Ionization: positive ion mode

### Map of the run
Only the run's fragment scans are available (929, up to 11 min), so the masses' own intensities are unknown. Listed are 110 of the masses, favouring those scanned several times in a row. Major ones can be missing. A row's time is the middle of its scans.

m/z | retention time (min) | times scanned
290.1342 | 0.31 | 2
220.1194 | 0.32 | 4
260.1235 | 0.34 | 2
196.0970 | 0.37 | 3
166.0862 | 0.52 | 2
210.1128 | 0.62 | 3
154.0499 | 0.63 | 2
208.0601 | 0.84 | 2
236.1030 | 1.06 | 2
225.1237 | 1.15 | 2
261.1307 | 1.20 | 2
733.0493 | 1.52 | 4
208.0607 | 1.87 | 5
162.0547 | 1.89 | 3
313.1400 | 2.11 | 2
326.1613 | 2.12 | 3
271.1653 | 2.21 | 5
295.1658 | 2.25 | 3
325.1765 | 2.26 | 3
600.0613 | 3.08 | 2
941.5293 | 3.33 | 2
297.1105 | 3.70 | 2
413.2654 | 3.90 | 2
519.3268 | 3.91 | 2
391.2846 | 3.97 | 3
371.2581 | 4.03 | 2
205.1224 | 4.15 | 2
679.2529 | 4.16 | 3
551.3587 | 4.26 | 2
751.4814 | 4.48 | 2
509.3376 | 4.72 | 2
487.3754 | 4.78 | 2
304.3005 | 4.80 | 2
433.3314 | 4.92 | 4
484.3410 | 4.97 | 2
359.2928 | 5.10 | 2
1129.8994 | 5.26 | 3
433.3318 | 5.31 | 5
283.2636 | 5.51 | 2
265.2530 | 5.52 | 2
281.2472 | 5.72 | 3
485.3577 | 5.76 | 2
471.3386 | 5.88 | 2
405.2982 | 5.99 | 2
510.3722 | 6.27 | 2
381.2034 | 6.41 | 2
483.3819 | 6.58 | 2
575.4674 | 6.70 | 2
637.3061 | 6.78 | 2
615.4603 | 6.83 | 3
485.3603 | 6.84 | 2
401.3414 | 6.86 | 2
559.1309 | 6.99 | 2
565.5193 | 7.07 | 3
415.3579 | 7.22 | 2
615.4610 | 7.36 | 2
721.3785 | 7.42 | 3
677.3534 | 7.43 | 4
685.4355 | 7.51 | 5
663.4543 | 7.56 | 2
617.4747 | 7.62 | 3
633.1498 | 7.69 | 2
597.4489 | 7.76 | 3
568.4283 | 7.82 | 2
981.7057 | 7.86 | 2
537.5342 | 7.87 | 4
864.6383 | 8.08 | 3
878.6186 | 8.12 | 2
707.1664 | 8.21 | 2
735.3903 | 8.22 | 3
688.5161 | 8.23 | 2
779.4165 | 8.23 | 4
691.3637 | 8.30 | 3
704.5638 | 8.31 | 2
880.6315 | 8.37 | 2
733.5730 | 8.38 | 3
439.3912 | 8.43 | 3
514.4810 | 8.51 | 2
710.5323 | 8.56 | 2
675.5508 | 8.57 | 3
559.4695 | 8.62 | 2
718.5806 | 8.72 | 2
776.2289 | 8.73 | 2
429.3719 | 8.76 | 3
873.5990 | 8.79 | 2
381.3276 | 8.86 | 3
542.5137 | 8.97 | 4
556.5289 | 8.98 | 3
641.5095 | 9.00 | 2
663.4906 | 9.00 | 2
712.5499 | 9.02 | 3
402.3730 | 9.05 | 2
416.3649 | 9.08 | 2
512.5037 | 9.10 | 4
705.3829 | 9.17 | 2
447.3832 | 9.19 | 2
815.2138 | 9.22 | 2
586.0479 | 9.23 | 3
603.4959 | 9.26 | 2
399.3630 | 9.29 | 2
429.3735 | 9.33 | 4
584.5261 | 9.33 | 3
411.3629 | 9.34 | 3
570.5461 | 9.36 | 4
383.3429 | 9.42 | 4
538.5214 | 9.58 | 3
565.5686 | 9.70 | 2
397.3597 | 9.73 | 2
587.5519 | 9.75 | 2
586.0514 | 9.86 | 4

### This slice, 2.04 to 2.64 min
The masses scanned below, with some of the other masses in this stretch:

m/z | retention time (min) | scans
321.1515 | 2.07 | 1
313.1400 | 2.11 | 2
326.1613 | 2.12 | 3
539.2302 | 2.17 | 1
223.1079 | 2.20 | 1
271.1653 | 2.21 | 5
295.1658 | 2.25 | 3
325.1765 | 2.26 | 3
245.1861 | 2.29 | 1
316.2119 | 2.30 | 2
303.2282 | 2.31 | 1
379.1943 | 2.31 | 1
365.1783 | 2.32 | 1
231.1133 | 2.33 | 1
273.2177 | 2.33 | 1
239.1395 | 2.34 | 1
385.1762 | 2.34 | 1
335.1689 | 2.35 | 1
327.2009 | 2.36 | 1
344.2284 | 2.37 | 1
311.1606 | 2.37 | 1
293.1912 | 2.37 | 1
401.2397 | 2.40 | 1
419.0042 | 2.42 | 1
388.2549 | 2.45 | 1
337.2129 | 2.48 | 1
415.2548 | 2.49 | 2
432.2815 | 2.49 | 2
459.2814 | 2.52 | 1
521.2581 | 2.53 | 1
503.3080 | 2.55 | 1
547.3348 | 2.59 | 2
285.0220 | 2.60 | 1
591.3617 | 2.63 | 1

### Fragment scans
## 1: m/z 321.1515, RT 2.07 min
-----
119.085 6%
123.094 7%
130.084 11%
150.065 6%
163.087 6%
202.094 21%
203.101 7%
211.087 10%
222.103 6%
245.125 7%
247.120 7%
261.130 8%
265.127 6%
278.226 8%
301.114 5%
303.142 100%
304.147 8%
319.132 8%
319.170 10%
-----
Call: Losses from the precursor: H2O to 303.142.

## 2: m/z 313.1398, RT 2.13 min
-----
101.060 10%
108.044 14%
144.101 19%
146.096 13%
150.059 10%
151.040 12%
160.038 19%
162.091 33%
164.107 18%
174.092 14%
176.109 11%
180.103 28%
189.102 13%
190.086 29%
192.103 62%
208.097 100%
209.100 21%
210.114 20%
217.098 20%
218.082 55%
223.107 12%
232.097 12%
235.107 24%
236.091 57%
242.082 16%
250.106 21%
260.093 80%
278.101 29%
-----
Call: Ion C14H21N2O6+, likely [M+H]+ of C14H20N2O6; structure open. Estimated probability 0.80.
Annotated peaks:
101.060 = C5H9O2+
108.044 = C6H6NO+
144.101 = C7H14NO2+ (loss of C7H7NO4)
146.096 = C10H12N+ (loss of C4H9NO6)
151.040 = C8H7O3+ (loss of C6H14N2O3)
162.091 = C10H12NO+ (loss of C4H9NO5)
164.107 = C10H14NO+ (loss of C4H7NO5)
174.092 = C11H12NO+ (loss of C3H9NO5)
180.103 = C10H14NO2+ (loss of C4H7NO4)
189.102 = C11H13N2O+ (loss of C3H8O5)
190.086 = C11H12NO2+ (loss of C3H9NO4)
192.103 = C11H14NO2+ (loss of C3H7NO4)
208.097 = C11H14NO3+ (loss of C3H7NO3)
210.114 = C11H16NO3+ (loss of C3H5NO3)
217.098 = C12H13N2O2+
218.082 = C12H12NO3+
223.107 = C11H15N2O3+ (loss of C3H6O3)
232.097 = C13H14NO3+
235.107 = C12H15N2O3+ (loss of C2H6O3)
236.091 = C12H14NO4+ (loss of C2H7NO2)
242.082 = C14H12NO3+
250.106 = C13H16NO4+ (loss of CH5NO2)
260.093 = C14H14NO4+ (loss of 2 H2O + NH3)
278.101 = C14H16NO5+ (loss of H2O + NH3)

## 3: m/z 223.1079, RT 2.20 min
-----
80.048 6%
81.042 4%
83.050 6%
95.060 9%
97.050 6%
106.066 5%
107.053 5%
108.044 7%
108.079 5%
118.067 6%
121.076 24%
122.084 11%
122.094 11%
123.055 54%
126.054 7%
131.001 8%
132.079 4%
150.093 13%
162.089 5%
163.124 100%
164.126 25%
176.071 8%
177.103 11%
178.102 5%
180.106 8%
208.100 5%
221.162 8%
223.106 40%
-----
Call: Ion C11H15N2O3+, likely [M+H]+ of C11H14N2O3; structure open. Estimated probability 0.81.
Annotated peaks:
80.048 = C5H6N+ (loss of C6H9NO3)
83.050 = C5H7O+ (loss of C6H8N2O2)
95.060 = C5H7N2+ (loss of C6H8O3)
106.066 = C7H8N+ (loss of C4H7NO3)
108.044 = C6H6NO+ (loss of C5H9NO2)
108.079 = C7H10N+ (loss of C4H5NO3)
118.067 = C8H8N+ (loss of C3H7NO3)
121.076 = C7H9N2+ (loss of C4H6O3)
123.055 = C6H7N2O+ (loss of C5H8O2)
126.054 = C6H8NO2+ (loss of C5H7NO)
176.071 = C10H10NO2+ (loss of CH5NO)
177.103 = C10H13N2O+ (loss of CH2O2)
223.106 = C11H15N2O3+ (precursor)

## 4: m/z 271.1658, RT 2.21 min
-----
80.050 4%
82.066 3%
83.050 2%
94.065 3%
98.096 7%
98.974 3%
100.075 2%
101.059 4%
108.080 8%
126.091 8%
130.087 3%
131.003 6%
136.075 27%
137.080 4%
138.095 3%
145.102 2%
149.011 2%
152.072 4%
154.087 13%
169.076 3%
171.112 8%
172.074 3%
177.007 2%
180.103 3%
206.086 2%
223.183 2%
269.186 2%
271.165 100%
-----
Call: Ion C13H23N2O4+, likely [M+H]+ of C13H22N2O4; structure open. Estimated probability 0.73.
Possible structures for C13H22N2O4 [M+H]+ (probability):
O=C(O)CCCCN=CCC=NCCCCC(=O)O (in silico): 10%
not listed: 90%
Annotated peaks:
80.050 = C5H6N+ (loss of C8H17NO4)
82.066 = C5H8N+ (loss of C8H15NO4)
83.050 = C5H7O+ (loss of C8H16N2O3)
94.065 = C6H8N+ (loss of C7H15NO4)
98.096 = C6H12N+ (loss of C7H11NO4)
100.075 = C5H10NO+ (loss of C8H13NO3)
101.059 = C5H9O2+ (loss of C8H14N2O2)
108.080 = C7H10N+ (loss of C6H13NO4)
126.091 = C7H12NO+ (loss of C6H11NO3)
130.087 = C6H12NO2+ (loss of C7H11NO2)
136.075 = C8H10NO+ (loss of C5H13NO3)
145.102 = C11H13+
152.072 = C8H10NO2+ (loss of C5H13NO2)
154.087 = C8H12NO2+ (loss of C5H11NO2)
169.076 = C11H9N2+
171.112 = C8H15N2O2+ (loss of C5H8O2)
180.103 = C10H14NO2+ (loss of C3H9NO2)
271.165 = C13H23N2O4+ (precursor)

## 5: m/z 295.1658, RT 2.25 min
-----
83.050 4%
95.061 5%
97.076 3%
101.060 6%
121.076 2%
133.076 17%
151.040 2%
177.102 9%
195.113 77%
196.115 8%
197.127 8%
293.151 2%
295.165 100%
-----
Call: The ion is C15H23N2O4+. Estimated probability 1.00.
Annotated peaks:
83.050 = C5H7O+
95.061 = C5H7N2+
97.076 = C5H9N2+ (loss of C10H14O4)
101.060 = C5H9O2+ (loss of C10H14N2O2)
133.076 = C8H9N2+ (loss of C7H14O4)
177.102 = C10H13N2O+ (loss of C5H10O3)
195.113 = C10H15N2O2+ (loss of C5H8O2)
197.127 = C10H17N2O2+ (loss of C5H6O2)
295.165 = C15H23N2O4+ (precursor)

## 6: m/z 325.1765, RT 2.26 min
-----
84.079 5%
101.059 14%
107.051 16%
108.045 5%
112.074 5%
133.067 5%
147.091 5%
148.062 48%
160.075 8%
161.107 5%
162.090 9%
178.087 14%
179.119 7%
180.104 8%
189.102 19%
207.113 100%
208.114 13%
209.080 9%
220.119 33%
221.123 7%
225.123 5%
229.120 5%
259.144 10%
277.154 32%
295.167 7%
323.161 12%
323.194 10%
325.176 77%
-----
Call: Ion formula probably C16H25N2O5+. A better scan would help confirm this. Estimated probability 0.66.
Annotated peaks:
101.059 = C5H9O2+
108.045 = C6H6NO+
147.091 = C9H11N2+ (loss of C7H14O5)
148.062 = C5H10NO4+ (loss of C11H15NO)
160.075 = C10H10NO+ (loss of C6H15NO4)
161.107 = C10H13N2+ (loss of C6H12O5)
178.087 = C10H12NO2+ (loss of C6H13NO3)
179.119 = C10H15N2O+ (loss of C6H10O4)
189.102 = C11H13N2O+ (loss of C5H12O4)
207.113 = C11H15N2O2+ (loss of C5H10O3)
209.080 = C11H13O4+ (loss of C5H12N2O)
220.119 = C9H18NO5+ (loss of C7H7N)
225.123 = C11H17N2O3+ (loss of C5H8O2)
229.120 = C10H17N2O4+ (loss of C6H8O)
259.144 = C15H19N2O2+
277.154 = C15H21N2O3+ (loss of CH4O2)
295.167 = C15H23N2O4+ (loss of CH2O)
325.176 = C16H25N2O5+ (precursor)

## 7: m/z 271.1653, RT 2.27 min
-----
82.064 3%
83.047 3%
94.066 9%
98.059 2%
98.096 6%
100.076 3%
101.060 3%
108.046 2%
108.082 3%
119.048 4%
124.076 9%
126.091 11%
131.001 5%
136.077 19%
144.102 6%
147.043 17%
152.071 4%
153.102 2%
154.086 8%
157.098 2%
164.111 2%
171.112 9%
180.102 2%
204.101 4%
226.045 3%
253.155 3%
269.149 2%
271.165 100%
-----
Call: Ion C13H23N2O4+, likely [M+H]+ of C13H22N2O4; structure open. Estimated probability 0.72.
Possible structures for C13H22N2O4 [M+H]+ (probability):
O=C(O)CCCCN=CCC=NCCCCC(=O)O (in silico): 10%
not listed: 90%
Annotated peaks:
82.064 = C5H8N+ (loss of C8H15NO4)
94.066 = C6H8N+ (loss of C7H15NO4)
98.059 = C5H8NO+ (loss of C8H15NO3)
98.096 = C6H12N+ (loss of C7H11NO4)
100.076 = C5H10NO+ (loss of C8H13NO3)
101.060 = C5H9O2+ (loss of C8H14N2O2)
108.082 = C7H10N+ (loss of C6H13NO4)
124.076 = C7H10NO+ (loss of C6H13NO3)
126.091 = C7H12NO+ (loss of C6H11NO3)
136.077 = C8H10NO+ (loss of C5H13NO3)
144.102 = C7H14NO2+ (loss of C6H9NO2)
147.043 = C9H7O2+
152.071 = C8H10NO2+ (loss of C5H13NO2)
153.102 = C8H13N2O+ (loss of C5H10O3)
154.086 = C8H12NO2+ (loss of C5H11NO2)
157.098 = C7H13N2O2+ (loss of C6H10O2)
171.112 = C8H15N2O2+ (loss of C5H8O2)
180.102 = C10H14NO2+ (loss of C3H9NO2)
204.101 = C12H14NO2+
253.155 = C13H21N2O3+ (loss of H2O)
271.165 = C13H23N2O4+ (precursor)

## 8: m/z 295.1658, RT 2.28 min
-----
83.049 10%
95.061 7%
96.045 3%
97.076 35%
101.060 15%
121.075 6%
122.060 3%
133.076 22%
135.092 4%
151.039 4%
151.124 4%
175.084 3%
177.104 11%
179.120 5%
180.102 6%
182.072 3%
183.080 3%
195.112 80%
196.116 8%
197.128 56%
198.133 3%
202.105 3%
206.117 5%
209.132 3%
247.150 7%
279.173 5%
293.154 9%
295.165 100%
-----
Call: The ion is C15H23N2O4+. Estimated probability 0.99.
Annotated peaks:
83.049 = C5H7O+
95.061 = C5H7N2+
97.076 = C5H9N2+ (loss of C10H14O4)
101.060 = C5H9O2+ (loss of C10H14N2O2)
121.075 = C7H9N2+ (loss of C8H14O4)
133.076 = C8H9N2+ (loss of C7H14O4)
135.092 = C8H11N2+ (loss of C7H12O4)
151.039 = C8H7O3+ (loss of C7H16N2O)
151.124 = C9H15N2+ (loss of C6H8O4)
180.102 = C10H14NO2+ (loss of C5H9NO2)
195.112 = C10H15N2O2+ (loss of C5H8O2)
197.128 = C10H17N2O2+ (loss of C5H6O2)
206.117 = C12H16NO2+ (loss of C3H7NO2)
295.165 = C15H23N2O4+ (precursor)

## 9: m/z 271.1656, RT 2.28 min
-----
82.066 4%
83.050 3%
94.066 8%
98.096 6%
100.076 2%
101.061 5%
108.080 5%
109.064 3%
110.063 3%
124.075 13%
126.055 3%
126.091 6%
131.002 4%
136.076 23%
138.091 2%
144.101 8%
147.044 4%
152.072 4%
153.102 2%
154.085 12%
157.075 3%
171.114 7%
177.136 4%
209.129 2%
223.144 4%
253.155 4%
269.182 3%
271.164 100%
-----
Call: Ion C13H23N2O4+, likely [M+H]+ of C13H22N2O4; structure open. Estimated probability 0.74.
Possible structures for C13H22N2O4 [M+H]+ (probability):
O=C(O)CCCCN=CCC=NCCCCC(=O)O (in silico): 10%
not listed: 90%
Annotated peaks:
82.066 = C5H8N+ (loss of C8H15NO4)
83.050 = C5H7O+ (loss of C8H16N2O3)
94.066 = C6H8N+ (loss of C7H15NO4)
98.096 = C6H12N+ (loss of C7H11NO4)
100.076 = C5H10NO+ (loss of C8H13NO3)
101.061 = C5H9O2+ (loss of C8H14N2O2)
108.080 = C7H10N+ (loss of C6H13NO4)
109.064 = C7H9O+ (loss of C6H14N2O3)
124.075 = C7H10NO+ (loss of C6H13NO3)
126.055 = C6H8NO2+ (loss of C7H15NO2)
126.091 = C7H12NO+ (loss of C6H11NO3)
136.076 = C8H10NO+ (loss of C5H13NO3)
138.091 = C8H12NO+ (loss of C5H11NO3)
144.101 = C7H14NO2+ (loss of C6H9NO2)
147.044 = C9H7O2+
153.102 = C8H13N2O+ (loss of C5H10O3)
154.085 = C8H12NO2+ (loss of C5H11NO2)
157.075 = C10H9N2+
171.114 = C8H15N2O2+ (loss of C5H8O2)
209.129 = C11H17N2O2+ (loss of C2H6O2)
223.144 = C12H19N2O2+ (loss of CH4O2)
253.155 = C13H21N2O3+ (loss of H2O)
271.164 = C13H23N2O4+ (precursor)

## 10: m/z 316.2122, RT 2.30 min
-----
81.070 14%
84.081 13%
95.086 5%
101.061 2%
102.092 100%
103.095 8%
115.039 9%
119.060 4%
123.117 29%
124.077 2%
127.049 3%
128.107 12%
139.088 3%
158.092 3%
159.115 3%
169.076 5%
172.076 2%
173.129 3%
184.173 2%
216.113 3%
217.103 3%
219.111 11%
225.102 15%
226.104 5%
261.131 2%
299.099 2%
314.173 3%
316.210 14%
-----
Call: Ion C16H30NO5+, likely [M+H]+ of C16H29NO5; structure open. Estimated probability 0.86.
Possible structures for C16H29NO5 [M+H]+ (probability):
COC(=O)CCC(=O)OCCN1C(C)(C)CC(O)CC1(C)C: 11%
CC1(C)CC(OC(=O)CCCC(=O)O)CC(C)(C)N1CCO (in silico): 3%
COC(=O)CCC(=O)OC1CC(C)(C)N(CCO)C(C)(C)C1 (in silico): 3%
not listed: 83%
Annotated peaks:
81.070 = C6H9+
84.081 = C5H10N+
95.086 = C7H11+
102.092 = C5H12NO+
115.039 = C5H7O3+
123.117 = C9H15+ (loss of C7H15NO5)
128.107 = C7H14NO+ (loss of C9H16O4)
316.210 = C16H30NO5+ (precursor)

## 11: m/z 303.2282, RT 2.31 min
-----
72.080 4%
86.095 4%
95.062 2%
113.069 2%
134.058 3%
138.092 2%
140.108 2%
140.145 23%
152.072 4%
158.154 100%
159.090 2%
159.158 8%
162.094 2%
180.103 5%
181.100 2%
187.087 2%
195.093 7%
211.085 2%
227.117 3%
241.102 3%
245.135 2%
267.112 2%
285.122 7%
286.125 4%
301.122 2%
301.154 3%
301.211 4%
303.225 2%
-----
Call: Candidate ion formulas, none certain: C15H31N2O4+ 0.50. The first would be C15H30N2O4 as [M+H]+. Under C15H31N2O4+: fragment formulas: 158.154 C9H20NO+, 140.145 C9H18N+, 72.080 C4H10N+.

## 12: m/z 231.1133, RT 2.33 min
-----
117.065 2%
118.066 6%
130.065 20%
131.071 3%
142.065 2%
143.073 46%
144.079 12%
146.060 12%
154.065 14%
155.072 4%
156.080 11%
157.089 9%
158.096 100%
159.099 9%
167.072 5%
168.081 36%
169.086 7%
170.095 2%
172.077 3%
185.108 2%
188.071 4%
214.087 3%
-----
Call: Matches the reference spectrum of Tetrahydroharman-3-carboxylic acid. Formula C13H14N2O2, ion [M+H]+, structure CC1NC(C(=O)O)Cc2c1[nH]c1ccccc21.
Annotated peaks:
117.065 = C4H9N2O2+ (loss of C9H6)
118.066 = C8H8N+ (loss of C5H7NO2)
130.065 = C9H8N+ indolylmethyl (quinolinium)
142.065 = C10H8N+ (loss of C3H7NO2)
146.060 = C9H8NO+ (loss of C4H7NO)
154.065 = C11H8N+ (loss of C2H7NO2)
156.080 = C11H10N+ (loss of C2H5NO2)
158.096 = C11H12N+ (loss of C2H3NO2)
168.081 = C12H10N+ (loss of CH5NO2)
188.071 = C11H10NO2+ (loss of C2H5N)
214.087 = C13H12NO2+ (loss of NH3)

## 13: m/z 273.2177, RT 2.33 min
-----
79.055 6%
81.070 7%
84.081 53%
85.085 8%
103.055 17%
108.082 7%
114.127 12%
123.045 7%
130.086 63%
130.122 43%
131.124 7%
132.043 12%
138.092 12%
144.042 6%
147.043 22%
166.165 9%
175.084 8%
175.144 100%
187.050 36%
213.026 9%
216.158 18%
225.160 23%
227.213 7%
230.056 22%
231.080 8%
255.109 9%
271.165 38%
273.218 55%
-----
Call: Ion formula probably C14H29N2O3+. Estimated probability 0.52. Class: Carboxylic acids and derivatives.
Possible structures for C14H28N2O3 [M+H]+ (probability):
N(6)-(Octanoyl)lysine, CCCCCCCC(=O)NCCCCC(N)C(=O)O: 6%
Lys-C8:0, CCCCCCCC(=O)NC(CCCCN)C(=O)O: 4%
CC(C)CCCCC(=O)NC(CCCCN)C(=O)O (in silico): 3%
not listed: 87%
Annotated peaks:
79.055 = C6H7+
81.070 = C6H9+ (loss of C8H20N2O3)
84.081 = C5H10N+ (loss of C9H19NO3)
103.055 = C8H7+
114.127 = C7H16N+ (loss of C7H13NO3)
123.045 = C7H7O2+
130.086 = C6H12NO2+ (loss of C8H17NO)
130.122 = C7H16NO+ (loss of C7H13NO2)
138.092 = C8H12NO+
175.144 = C8H19N2O2+ (loss of C6H10O)
216.158 = C11H22NO3+ (loss of C3H7N)
225.160 = C12H21N2O2+
227.213 = C13H27N2O+ (loss of CH2O2)
273.218 = C14H29N2O3+ (precursor)

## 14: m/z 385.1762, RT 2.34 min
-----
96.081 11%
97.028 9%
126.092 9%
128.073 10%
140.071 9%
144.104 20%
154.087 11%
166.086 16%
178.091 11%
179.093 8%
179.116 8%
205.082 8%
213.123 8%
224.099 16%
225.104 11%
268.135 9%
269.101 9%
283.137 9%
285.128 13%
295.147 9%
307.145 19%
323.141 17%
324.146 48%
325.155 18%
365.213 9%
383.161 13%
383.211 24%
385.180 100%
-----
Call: Losses from the precursor: C2H4O2 to 325.155. By mass alone: 96.081 C6H10N+.

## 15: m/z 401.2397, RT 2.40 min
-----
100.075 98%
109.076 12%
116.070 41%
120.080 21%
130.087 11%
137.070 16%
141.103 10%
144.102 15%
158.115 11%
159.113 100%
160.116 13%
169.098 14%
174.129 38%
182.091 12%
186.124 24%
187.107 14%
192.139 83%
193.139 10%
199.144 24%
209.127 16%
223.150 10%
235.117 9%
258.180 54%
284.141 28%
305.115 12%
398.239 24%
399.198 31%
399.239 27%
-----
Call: By mass alone: 130.087 C6H12NO2+, 116.070 C5H10NO2+, 109.076 C6H9N2+.

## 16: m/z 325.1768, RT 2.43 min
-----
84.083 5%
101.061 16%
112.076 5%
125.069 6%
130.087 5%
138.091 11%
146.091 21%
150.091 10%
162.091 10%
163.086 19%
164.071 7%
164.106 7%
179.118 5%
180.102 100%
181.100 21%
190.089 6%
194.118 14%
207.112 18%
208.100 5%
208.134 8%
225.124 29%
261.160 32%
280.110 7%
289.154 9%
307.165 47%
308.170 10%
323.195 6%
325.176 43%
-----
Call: Ion C16H25N2O5+, likely [M+H]+ of C16H24N2O5; structure open. Estimated probability 0.71.
Annotated peaks:
101.061 = C5H9O2+
112.076 = C6H10NO+
130.087 = C6H12NO2+ (loss of C10H13NO3)
138.091 = C8H12NO+ (loss of C8H13NO4)
150.091 = C9H12NO+ (loss of C7H13NO4)
162.091 = C10H12NO+ (loss of C6H13NO4)
163.086 = C9H11N2O+ (loss of C7H14O4)
164.071 = C9H10NO2+ (loss of C7H15NO3)
164.106 = C10H14NO+ (loss of C6H11NO4)
179.118 = C10H15N2O+ (loss of C6H10O4)
180.102 = C10H14NO2+ (loss of C6H11NO3)
181.100 = C14H13+
194.118 = C11H16NO2+ (loss of C5H9NO3)
207.112 = C11H15N2O2+ (loss of C5H10O3)
208.134 = C12H18NO2+ (loss of C4H7NO3)
225.124 = C11H17N2O3+ (loss of C5H8O2)
261.160 = C15H21N2O2+ (loss of CH2O2 + H2O)
289.154 = C16H21N2O3+ (loss of 2 H2O)
307.165 = C16H23N2O4+ (loss of H2O)
325.176 = C16H25N2O5+ (precursor)

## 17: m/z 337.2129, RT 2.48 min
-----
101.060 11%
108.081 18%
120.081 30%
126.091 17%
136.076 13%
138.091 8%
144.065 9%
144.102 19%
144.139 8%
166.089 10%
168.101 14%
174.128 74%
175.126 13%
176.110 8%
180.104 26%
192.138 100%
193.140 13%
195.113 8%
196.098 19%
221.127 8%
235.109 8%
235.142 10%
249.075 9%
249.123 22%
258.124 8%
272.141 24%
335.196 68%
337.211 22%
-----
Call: By mass alone: 174.128 C12H16N+, 108.081 C7H10N+. Candidate ion formulas, none certain: C18H29N2O4+ 0.40.

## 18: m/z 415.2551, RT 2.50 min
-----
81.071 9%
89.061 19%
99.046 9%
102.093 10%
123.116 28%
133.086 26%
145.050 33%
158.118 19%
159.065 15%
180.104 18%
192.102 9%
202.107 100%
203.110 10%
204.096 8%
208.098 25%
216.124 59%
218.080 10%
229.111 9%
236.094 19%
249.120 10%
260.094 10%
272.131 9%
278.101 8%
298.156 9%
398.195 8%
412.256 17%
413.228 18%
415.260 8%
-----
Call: The ion is C18H39O10+. A better scan would help confirm this. Much of the strong signal is not assigned to this ion.

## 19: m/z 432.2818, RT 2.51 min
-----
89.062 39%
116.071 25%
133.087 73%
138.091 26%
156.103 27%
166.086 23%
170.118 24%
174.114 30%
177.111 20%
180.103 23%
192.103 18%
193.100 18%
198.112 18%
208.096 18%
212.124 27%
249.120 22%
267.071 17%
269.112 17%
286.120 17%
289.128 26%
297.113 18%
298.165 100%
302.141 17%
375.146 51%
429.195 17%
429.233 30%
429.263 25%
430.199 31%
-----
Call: The ion is C18H42NO10+. A better scan would help confirm this.

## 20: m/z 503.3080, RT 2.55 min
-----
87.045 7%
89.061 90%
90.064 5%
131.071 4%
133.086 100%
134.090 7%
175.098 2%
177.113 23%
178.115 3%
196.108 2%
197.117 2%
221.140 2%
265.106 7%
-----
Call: C22H46O12, seen as [M+H]+. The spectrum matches undecaethylene glycol, OCCOCCOCCOCCOCCOCCOCCOCCOCCOCCOCCO (MSI level 2).
Annotated peaks:
87.045 = C4H7O2+
89.061 = C4H9O2+ (piece *CCOCCO)
131.071 = C6H11O3+
133.086 = C6H13O3+ (piece *CCOCCOCCO)
175.098 = C8H15O4+
177.113 = C8H17O4+ (piece *CCOCCOCCOCCO)
221.140 = C10H21O5+ (piece *CCOCCOCCOCCOCCO)

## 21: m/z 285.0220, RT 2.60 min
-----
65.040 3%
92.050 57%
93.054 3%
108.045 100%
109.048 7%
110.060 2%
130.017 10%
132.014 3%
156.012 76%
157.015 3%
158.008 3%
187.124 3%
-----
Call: [M+H]+ of Sulfachloropyridazine (C10H9ClN4O2S); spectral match. Nc1ccc(S(=O)(=O)Nc2ccc(Cl)nn2)cc1. Belongs to Benzenoids / Benzene and substituted derivatives.
Annotated peaks:
65.040 = C5H5+
92.050 = C6H6N+ (piece *c1ccc(N)cc1)
108.045 = C6H6NO+ (loss of C4H4ClN3OS)
110.060 = C6H8NO+ (loss of C4H2ClN3OS)
130.017 = C4H5ClN3+ (piece *Nc1ccc(Cl)nn1)
156.012 = C6H6NO2S+ (piece *S(=O)(=O)c1ccc(N)cc1)

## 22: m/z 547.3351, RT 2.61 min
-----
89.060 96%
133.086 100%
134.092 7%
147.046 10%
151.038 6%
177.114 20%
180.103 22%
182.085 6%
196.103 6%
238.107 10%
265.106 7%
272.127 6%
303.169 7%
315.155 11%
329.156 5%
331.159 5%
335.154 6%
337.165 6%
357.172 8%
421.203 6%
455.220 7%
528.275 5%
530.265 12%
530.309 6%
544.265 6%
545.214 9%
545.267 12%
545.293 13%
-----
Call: [M+H]+ of C24H50O13, probably dodecaethylene glycol, OCCOCCOCCOCCOCCOCCOCCOCCOCCOCCOCCOCCO. Estimated probability 0.78. Class: Organooxygen compounds. A better scan would help confirm this.
Possible structures for C24H50O13 [M+H]+ (probability):
dodecaethylene glycol, OCCOCCOCCOCCOCCOCCOCCOCCOCCOCCOCCOCCO: 78%
not listed: 22%
Annotated peaks:
89.060 = C4H9O2+ (piece *CCOCCO)
133.086 = C6H13O3+ (piece *CCOCCOCCO)
151.038 = C8H7O3+
177.114 = C8H17O4+ (piece *CCOCCOCCOCCO)
265.106 = C14H17O5+
331.159 = C12H27O10+

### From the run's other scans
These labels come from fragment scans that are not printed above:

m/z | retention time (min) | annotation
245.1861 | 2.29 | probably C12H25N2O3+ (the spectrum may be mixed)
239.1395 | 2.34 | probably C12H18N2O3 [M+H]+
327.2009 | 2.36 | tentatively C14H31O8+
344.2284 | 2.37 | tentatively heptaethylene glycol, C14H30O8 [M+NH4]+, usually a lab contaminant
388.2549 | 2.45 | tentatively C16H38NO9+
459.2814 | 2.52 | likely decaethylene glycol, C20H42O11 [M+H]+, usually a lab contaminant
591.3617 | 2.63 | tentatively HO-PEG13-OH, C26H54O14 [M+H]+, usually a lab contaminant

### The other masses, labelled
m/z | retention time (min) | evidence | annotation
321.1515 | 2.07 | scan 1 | unknown
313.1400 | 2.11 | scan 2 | probably C14H20N2O6 [M+H]+
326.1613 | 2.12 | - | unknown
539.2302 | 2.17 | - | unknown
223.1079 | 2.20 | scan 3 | probably C11H14N2O3 [M+H]+
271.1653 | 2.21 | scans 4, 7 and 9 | probably C13H22N2O4 [M+H]+
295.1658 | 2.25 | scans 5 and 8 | C15H23N2O4+
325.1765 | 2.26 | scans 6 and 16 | probably C16H24N2O5 [M+H]+
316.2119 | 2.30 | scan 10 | probably C16H29NO5 [M+H]+
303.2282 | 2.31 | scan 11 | unknown
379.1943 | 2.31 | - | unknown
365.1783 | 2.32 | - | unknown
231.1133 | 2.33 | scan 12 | putatively Tetrahydroharman-3-carboxylic acid, C13H14N2O2 [M+H]+
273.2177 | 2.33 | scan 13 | tentatively C14H29N2O3+
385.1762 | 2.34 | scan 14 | unknown
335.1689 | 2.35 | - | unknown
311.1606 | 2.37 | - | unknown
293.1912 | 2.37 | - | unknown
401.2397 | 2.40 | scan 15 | unknown
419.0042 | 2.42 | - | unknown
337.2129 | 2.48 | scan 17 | unknown
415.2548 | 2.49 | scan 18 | probably C18H39O10+ (the spectrum may be mixed), in a PEG-type series, so probably a contaminant
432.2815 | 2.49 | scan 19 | probably C18H42NO10+
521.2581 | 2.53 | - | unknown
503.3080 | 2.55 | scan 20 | putatively undecaethylene glycol, C22H46O12 [M+H]+, usually a lab contaminant
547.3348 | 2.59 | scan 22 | likely dodecaethylene glycol, C24H50O13 [M+H]+, usually a lab contaminant
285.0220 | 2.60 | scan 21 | putatively Sulfachloropyridazine, C10H9ClN4O2S [M+H]+, often an added standard